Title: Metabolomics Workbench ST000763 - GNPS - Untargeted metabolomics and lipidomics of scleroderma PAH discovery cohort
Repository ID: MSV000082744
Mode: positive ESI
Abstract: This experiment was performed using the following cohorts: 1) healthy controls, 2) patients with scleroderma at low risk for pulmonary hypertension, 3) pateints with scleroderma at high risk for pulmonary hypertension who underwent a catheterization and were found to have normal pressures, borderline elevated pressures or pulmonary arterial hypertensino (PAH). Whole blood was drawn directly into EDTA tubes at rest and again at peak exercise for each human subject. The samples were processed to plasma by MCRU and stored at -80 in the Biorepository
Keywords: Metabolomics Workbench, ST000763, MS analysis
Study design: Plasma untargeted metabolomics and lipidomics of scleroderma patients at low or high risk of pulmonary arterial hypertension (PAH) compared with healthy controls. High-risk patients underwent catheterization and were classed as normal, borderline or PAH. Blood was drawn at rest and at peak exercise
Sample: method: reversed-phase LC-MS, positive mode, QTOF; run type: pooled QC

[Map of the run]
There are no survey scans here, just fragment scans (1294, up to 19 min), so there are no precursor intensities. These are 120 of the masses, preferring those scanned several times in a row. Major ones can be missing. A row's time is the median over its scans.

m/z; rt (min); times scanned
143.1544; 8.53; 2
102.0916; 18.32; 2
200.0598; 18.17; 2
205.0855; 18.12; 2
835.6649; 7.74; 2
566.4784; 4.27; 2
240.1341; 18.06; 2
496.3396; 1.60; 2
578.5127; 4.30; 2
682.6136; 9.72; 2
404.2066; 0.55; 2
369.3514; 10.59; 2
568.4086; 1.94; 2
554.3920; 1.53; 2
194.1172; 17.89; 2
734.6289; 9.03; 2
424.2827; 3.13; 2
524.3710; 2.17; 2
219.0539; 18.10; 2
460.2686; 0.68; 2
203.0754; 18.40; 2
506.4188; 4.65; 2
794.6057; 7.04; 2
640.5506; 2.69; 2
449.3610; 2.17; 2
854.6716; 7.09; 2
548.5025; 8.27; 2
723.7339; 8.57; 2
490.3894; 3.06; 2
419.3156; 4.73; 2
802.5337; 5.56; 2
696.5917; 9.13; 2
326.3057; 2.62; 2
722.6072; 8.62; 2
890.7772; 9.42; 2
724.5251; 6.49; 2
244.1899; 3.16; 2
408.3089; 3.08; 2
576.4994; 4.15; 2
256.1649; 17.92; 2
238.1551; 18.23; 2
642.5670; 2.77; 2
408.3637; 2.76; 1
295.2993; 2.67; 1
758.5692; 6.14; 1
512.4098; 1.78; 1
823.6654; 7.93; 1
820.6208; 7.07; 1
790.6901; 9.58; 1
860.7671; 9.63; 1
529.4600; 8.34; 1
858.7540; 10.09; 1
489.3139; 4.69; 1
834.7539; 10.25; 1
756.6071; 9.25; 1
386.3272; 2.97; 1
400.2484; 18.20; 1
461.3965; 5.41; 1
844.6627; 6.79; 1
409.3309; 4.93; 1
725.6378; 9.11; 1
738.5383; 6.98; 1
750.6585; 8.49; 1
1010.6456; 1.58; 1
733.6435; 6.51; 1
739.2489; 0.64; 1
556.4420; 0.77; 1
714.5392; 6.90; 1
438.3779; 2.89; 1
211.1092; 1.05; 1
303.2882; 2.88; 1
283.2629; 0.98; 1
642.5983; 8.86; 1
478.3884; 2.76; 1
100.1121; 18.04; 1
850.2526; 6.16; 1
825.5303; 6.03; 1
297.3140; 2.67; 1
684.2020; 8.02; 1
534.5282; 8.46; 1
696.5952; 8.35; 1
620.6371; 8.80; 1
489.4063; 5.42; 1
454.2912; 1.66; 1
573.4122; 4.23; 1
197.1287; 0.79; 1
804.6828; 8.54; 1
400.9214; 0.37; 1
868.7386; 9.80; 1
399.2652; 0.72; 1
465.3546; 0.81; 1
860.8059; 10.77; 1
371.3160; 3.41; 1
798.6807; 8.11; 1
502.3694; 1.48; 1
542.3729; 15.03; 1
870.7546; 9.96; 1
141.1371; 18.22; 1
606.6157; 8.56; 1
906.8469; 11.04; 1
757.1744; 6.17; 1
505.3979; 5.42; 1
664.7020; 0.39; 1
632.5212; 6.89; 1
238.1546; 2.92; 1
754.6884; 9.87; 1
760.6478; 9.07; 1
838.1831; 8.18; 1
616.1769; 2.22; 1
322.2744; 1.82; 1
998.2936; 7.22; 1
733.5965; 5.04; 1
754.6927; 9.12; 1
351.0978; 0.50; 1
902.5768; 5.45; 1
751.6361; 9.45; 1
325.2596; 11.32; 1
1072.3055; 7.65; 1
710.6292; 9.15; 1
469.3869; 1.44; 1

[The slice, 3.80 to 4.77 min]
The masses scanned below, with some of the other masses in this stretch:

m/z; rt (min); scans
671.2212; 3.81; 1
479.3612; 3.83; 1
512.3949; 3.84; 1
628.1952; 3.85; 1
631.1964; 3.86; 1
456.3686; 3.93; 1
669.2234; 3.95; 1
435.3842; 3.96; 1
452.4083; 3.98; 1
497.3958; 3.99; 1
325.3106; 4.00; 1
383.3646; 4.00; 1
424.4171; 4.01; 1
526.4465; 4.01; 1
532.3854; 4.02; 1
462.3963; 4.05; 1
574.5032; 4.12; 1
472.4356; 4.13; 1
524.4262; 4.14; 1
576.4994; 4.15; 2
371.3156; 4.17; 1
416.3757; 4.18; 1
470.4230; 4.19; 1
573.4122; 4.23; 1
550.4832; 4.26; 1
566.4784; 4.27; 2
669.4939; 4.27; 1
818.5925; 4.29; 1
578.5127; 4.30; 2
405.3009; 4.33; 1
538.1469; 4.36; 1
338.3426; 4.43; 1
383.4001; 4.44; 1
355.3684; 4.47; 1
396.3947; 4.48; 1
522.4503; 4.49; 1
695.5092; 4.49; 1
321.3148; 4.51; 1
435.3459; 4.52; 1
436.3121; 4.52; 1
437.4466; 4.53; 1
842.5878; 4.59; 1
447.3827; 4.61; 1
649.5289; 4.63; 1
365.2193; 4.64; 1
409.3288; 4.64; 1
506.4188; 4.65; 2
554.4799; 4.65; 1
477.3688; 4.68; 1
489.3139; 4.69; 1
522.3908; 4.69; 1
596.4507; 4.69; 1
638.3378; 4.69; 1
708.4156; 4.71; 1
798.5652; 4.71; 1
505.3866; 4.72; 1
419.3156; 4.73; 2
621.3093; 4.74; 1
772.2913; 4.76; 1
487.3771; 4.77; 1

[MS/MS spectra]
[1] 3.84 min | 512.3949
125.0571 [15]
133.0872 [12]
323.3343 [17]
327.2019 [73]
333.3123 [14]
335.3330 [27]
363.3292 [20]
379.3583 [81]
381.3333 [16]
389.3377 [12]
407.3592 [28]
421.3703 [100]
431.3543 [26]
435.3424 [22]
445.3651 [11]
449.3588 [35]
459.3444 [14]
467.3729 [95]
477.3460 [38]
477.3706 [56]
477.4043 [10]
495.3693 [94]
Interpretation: Likely formula C29H50O6 ([M+NH4]+, ion C29H54NO6+). Confidence 0.84.
Peak assignments:
  335.3330 C23H43O+ (C6H11NO5 lost)
  363.3292 C24H43O2+ (C5H11NO4 lost)
  379.3583 C25H47O2+ (C4H7NO4 lost)
  421.3703 C27H49O3+ (C2H5NO3 lost)
  431.3543 C28H47O3+
  467.3729 C28H51O5+ (CH3NO lost)
  495.3693 C29H51O6+ (NH3 lost)

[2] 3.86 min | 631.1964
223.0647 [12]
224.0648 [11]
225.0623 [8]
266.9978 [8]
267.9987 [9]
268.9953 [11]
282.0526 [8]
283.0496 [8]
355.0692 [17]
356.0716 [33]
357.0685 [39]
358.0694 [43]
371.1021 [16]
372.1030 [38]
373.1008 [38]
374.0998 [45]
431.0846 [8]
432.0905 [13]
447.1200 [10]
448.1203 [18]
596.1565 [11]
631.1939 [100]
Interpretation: Candidate ion formulas, none certain: C26H35N2O16+, score 0.11. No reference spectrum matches.

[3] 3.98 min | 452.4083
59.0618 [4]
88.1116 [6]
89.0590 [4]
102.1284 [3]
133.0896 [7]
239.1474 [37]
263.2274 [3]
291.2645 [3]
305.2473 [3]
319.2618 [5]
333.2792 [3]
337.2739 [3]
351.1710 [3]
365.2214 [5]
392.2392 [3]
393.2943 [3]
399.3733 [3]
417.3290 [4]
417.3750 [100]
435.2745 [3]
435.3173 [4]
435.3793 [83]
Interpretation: Best ion formula, uncertain: C28H54NO3+. This ion alone may not settle the call.

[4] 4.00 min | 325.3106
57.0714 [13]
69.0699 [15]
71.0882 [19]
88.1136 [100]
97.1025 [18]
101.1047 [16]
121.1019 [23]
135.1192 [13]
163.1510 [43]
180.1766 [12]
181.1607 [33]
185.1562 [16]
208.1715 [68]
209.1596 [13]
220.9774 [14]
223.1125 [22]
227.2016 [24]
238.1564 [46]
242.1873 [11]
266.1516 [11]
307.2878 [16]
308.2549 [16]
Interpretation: Best ion formula, uncertain: C21H41O2+. A better scan would help confirm this.

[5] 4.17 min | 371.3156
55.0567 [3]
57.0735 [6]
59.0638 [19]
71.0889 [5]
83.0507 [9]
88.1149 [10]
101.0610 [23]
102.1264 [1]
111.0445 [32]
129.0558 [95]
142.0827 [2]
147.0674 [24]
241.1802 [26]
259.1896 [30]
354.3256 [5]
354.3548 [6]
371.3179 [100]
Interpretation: Composition C22H43O4+; not identified further. Confidence 0.97. Class: Fatty Acyls. A better scan would help confirm this.
Peak assignments:
  101.0610 C5H9O2+
  111.0445 C6H7O2+
  129.0558 C6H9O3+
  241.1802 C14H25O3+ (C8H18O lost)
  371.3179 C22H43O4+ (precursor)

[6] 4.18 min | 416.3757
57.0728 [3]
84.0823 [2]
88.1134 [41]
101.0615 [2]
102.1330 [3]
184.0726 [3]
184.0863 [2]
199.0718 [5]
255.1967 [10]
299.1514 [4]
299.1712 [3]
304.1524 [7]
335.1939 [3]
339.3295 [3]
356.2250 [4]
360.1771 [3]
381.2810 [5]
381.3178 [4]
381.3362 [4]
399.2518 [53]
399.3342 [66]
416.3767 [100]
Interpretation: Best ion formula, uncertain: C24H50NO4+. A better scan would help confirm this.

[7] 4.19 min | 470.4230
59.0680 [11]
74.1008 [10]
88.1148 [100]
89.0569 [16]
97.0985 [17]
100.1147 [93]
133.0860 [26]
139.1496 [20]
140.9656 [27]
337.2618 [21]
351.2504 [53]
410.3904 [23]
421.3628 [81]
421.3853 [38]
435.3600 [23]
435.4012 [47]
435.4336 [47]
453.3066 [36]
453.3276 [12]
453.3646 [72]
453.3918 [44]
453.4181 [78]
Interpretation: Best ion formula, uncertain: C28H56NO4+. A better scan would help confirm this.

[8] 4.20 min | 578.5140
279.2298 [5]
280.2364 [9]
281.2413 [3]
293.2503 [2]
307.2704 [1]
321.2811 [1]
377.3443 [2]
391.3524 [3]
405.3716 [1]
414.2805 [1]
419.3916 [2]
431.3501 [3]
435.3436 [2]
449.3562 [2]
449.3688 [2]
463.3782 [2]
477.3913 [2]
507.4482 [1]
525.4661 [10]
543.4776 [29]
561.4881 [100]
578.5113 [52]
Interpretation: Neutral losses: NH3 to 561.4881, H2O + NH3 to 543.4776. Candidate ion formulas, none certain: C36H68NO4+, score 0.92. If right, neutral C36H64O4, [M+NH4]+. If C36H68NO4+: fragment formulas: 561.4881 C36H65O4+, 543.4776 C36H63O3+, 525.4661 C36H61O2+. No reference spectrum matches.

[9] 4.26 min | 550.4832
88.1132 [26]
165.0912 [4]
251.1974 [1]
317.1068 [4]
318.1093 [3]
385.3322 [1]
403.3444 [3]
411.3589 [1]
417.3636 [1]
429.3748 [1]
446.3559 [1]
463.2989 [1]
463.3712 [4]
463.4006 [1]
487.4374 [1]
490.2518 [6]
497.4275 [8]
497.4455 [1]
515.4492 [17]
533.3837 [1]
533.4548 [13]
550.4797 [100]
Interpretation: Neutral losses: H2O + NH3 to 515.4492. Low-mass fragments fit 88.1132 C5H14N+. No formula scored well. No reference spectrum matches.

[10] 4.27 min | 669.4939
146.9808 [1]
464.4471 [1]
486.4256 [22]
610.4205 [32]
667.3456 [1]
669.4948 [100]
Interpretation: A weak lead: SM 30:1;O2, C35H71N2O6P, [M+Na]+. Confidence 0.54.
Peak assignments:
  610.4205 C32H62NNaO6P+ (C3H9N lost)
  669.4948 C35H71N2NaO6P+ (precursor)

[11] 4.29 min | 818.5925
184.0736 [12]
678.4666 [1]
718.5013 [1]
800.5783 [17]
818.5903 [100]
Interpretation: Likely formula C44H84NO10P ([M+H]+, ion C44H85NO10P+). Confidence 0.80. Class: Glycerophospholipids.
Peak assignments:
  184.0736 C5H15NO4P+
  718.5013 C38H73NO9P+ (C6H12O lost)
  800.5783 C44H83NO9P+ (H2O lost)
  818.5903 C44H85NO10P+ (precursor)

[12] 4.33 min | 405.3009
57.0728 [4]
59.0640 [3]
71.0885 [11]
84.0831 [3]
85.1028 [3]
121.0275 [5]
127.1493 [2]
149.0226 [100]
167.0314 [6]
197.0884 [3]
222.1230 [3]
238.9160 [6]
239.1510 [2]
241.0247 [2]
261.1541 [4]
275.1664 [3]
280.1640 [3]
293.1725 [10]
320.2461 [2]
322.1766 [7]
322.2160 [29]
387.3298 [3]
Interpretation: Composition C25H41O4+; not identified further. A better scan would help confirm this.

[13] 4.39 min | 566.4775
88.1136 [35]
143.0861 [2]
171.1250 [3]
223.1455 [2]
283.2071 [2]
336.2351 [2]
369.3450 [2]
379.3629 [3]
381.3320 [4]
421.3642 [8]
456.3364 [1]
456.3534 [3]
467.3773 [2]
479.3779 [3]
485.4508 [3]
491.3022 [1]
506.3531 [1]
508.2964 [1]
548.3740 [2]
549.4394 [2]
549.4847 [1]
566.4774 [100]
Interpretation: Best ion formula, uncertain: C34H64NO5+. A better scan would help confirm this.

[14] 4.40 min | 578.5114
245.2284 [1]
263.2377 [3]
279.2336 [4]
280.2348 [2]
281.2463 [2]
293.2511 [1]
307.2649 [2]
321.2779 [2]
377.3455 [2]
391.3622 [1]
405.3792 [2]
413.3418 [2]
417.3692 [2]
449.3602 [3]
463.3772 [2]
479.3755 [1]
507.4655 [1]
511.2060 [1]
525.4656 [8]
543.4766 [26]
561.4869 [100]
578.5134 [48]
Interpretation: Likely formula C36H64O4 ([M+NH4]+, ion C36H68NO4+). Confidence 0.87.
Peak assignments:
  525.4656 C36H61O2+ (2 H2O + NH3 lost)
  543.4766 C36H63O3+ (H2O + NH3 lost)
  561.4869 C36H65O4+ (NH3 lost)
  578.5134 C36H68NO4+ (precursor)

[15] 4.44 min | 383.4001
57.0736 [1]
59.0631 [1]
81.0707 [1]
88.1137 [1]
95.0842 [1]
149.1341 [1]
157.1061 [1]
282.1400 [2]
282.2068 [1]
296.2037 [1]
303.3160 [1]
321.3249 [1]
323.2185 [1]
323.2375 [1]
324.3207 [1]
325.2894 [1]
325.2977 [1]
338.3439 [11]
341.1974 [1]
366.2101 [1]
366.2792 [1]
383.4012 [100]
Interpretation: Best ion formula, uncertain: C24H51N2O+. A better scan would help confirm this. Confidence 0.88.
Peak assignments:
  81.0707 C6H9+
  338.3439 C22H44NO+ (C2H7N lost)
  383.4012 C24H51N2O+ (precursor)

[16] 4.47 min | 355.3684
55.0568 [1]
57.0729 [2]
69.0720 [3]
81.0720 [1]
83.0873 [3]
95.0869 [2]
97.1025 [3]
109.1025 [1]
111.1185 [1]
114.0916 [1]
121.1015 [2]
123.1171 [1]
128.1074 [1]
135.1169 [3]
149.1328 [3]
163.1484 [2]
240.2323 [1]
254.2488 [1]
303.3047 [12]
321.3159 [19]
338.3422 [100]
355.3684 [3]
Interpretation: Best ion formula, uncertain: C22H47N2O+. Confidence 0.81.
Peak assignments:
  338.3422 C22H44NO+ (NH3 lost)
  355.3684 C22H47N2O+ (precursor)

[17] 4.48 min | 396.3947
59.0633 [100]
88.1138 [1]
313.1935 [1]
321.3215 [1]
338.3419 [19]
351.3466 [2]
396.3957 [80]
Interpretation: Best ion formula, uncertain: C24H50N3O+. This ion alone may not settle the call. Some main peaks are unassigned, so the spectrum may be mixed.

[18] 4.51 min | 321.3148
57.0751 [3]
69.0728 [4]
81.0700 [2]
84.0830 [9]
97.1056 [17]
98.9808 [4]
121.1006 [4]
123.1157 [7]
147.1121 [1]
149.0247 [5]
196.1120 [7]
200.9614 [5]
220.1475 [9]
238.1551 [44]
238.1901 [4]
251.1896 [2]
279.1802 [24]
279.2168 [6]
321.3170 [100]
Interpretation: Composition C22H41O+; not identified further. A better scan would help confirm this.

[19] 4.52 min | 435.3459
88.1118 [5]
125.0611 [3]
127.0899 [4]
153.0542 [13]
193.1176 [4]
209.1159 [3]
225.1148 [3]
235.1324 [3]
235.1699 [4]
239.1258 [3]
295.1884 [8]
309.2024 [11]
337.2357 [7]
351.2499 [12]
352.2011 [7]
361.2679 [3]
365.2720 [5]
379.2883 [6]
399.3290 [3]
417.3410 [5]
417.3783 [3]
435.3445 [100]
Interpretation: Low-mass fragments fit 125.0611 C7H9O2+, 88.1118 C5H14N+. No formula scored well. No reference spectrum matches.

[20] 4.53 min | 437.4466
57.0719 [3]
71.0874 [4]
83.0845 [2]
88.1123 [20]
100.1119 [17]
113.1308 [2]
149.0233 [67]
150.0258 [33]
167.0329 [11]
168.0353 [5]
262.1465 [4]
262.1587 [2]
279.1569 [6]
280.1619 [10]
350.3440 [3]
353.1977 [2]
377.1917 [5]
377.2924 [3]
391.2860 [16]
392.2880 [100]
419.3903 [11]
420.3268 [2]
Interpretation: Best ion formula, uncertain: C28H57N2O+. A better scan would help confirm this.

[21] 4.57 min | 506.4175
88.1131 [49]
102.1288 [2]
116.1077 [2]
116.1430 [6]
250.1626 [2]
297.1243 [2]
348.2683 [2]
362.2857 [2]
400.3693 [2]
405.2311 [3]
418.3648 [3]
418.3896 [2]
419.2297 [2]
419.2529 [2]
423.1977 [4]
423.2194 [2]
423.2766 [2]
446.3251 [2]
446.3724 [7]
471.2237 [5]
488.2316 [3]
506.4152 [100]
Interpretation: Low-mass fragments fit 116.1430 C7H18N+, 88.1131 C5H14N+. No formula scored well. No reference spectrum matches.

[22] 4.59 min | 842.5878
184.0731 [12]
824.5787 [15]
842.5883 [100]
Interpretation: A weak lead: PC O-38:5;O3, C46H84NO10P, [M+H]+. Confidence 0.59.
Peak assignments:
  184.0731 C5H15NO4P+
  824.5787 C46H83NO9P+ (H2O lost)
  842.5883 C46H85NO10P+ (precursor)

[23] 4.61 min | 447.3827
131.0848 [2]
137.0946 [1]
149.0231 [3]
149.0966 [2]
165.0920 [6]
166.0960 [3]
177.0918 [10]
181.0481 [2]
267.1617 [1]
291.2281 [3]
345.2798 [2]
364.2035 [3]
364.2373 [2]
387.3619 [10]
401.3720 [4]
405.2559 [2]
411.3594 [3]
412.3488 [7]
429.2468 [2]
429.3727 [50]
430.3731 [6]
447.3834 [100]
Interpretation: Likely formula C29H50O3 ([M+H]+, ion C29H51O3+). A better scan would help confirm this. Confidence 0.85.
Candidates for C29H50O3 [M+H]+, with the chance of each:
  Tocopherylquinone, CC1=C(C)C(=O)C(CCC(C)(O)CCCC(C)CCCC(C)CCCC(C)C)=C(C)C1=O: 42%
  none of these: 58%
Peak assignments:
  165.0920 C10H13O2+
  177.0918 C11H13O2+
  387.3619 C27H47O+ (C2H4O2 lost)
  429.3727 C29H49O2+ (H2O lost)
  447.3834 C29H51O3+ (precursor)

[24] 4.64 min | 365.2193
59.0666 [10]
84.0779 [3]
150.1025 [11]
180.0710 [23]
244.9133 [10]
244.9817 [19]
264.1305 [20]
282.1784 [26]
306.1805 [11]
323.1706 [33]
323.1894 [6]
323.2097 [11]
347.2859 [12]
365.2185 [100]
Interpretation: Neutral losses: C2H2O to 323.2097. Low-mass fragments fit 150.1025 C8H12N3+. No formula scored well. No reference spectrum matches.

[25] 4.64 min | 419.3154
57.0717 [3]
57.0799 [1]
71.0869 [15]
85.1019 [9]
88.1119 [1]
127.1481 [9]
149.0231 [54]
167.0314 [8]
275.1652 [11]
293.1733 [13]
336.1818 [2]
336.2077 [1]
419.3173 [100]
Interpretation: Likely Diisononyl phthalate, CC(C)CCCCCCOC(=O)c1ccccc1C(=O)OCCCCCCC(C)C or a close isomer (C26H42O4, [M+H]+). Confidence 0.76. Class: Benzene and substituted derivatives.
Peak assignments:
  85.1019 C6H13+
  127.1481 C9H19+
  149.0231 C8H5O3+
  275.1652 C17H23O3+ (C9H20O lost)
  419.3173 C26H43O4+ (precursor)

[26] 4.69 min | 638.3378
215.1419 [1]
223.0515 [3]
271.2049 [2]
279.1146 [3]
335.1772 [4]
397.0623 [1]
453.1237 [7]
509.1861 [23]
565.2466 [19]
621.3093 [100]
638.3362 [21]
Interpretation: Best ion formula, uncertain: C33H54NO7P2+. Confidence 0.59.
Candidates for C33H50O7P2 [M+NH4]+, with the chance of each:
  CC(C)(C)c1ccc(OP2OCC3(CO2)COP(=O)(Oc2ccc(C(C)(C)C)cc2C(C)(C)C)OC3)c(C(C)(C)C)c1: 39%
  none of these: 61%
Peak assignments:
  453.1237 C21H27O7P2+ (C12H27N lost)
  509.1861 C25H35O7P2+ (C8H19N lost)
  621.3093 C33H51O7P2+ (NH3 lost)
  638.3362 C33H54NO7P2+ (precursor)

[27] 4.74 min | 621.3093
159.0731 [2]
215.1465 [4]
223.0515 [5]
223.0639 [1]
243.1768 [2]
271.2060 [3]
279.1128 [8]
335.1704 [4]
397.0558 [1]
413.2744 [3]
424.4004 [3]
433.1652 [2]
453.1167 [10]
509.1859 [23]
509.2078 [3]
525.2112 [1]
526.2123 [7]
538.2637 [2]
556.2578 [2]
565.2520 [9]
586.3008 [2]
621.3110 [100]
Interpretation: Best ion formula, uncertain: C33H51O7P2+. Confidence 0.70.
Candidates for C33H50O7P2 [M+H]+, with the chance of each:
  CC(C)(C)c1ccc(OP2OCC3(CO2)COP(=O)(Oc2ccc(C(C)(C)C)cc2C(C)(C)C)OC3)c(C(C)(C)C)c1: 19%
  CC(C)(C)c1ccc(OP2OCC3(CO2)COP(Oc2cc(O)c(C(C)(C)C)cc2C(C)(C)C)OC3)c(C(C)(C)C)c1 (in silico): 4%
  none of these: 77%
Peak assignments:
  243.1768 C17H23O+
  271.2060 C19H27O+
  279.1128 C8H25O6P2+
  509.1859 C25H35O7P2+ (C8H16 lost)
  565.2520 C29H43O7P2+ (C4H8 lost)
  621.3110 C33H51O7P2+ (precursor)

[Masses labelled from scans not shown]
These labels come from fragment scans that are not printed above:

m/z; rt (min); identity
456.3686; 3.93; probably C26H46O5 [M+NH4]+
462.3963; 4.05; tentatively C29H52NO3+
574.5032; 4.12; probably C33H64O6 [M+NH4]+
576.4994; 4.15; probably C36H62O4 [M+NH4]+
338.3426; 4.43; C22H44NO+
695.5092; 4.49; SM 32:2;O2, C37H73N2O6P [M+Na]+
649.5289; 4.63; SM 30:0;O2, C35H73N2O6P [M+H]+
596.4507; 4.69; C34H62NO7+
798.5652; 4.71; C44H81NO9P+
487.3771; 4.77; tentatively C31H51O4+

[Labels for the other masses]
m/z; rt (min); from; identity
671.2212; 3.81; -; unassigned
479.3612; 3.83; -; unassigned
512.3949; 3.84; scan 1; probably C29H50O6 [M+NH4]+
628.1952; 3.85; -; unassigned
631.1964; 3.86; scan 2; unassigned
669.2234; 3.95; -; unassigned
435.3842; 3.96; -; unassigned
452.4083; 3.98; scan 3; tentatively C28H54NO3+
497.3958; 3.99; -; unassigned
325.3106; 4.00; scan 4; tentatively C21H41O2+
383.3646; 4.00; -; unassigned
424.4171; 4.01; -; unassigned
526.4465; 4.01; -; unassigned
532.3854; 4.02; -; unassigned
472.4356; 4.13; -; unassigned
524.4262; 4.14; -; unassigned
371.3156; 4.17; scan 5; probably C22H43O4+
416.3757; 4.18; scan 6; tentatively C24H50NO4+
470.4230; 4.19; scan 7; tentatively C28H56NO4+
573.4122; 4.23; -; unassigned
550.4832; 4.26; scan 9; unassigned
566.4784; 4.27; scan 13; tentatively C34H64NO5+
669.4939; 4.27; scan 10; tentatively SM 30:1;O2, C35H71N2O6P [M+Na]+
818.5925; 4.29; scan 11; probably C44H84NO10P [M+H]+
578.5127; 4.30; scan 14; probably C36H64O4 [M+NH4]+
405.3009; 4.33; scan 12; probably C25H41O4+
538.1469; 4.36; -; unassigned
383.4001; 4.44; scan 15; tentatively C24H51N2O+
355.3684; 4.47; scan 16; tentatively C22H47N2O+
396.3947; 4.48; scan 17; tentatively C24H50N3O+ (the spectrum may be mixed)
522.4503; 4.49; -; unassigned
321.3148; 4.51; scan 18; probably C22H41O+
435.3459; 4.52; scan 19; unassigned
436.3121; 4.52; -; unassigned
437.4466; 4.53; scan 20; tentatively C28H57N2O+
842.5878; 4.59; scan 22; tentatively PC O-38:5;O3, C46H84NO10P [M+H]+
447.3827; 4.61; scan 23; probably C29H50O3 [M+H]+
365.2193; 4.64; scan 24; unassigned
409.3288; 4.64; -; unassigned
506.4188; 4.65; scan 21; unassigned
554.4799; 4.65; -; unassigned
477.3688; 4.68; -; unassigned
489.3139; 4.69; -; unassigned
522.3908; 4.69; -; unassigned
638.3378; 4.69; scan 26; tentatively C33H54NO7P2+
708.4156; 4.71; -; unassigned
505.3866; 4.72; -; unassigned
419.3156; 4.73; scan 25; likely Diisononyl phthalate or an isomer, C26H42O4 [M+H]+, usually a lab contaminant
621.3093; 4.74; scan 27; tentatively C33H51O7P2+
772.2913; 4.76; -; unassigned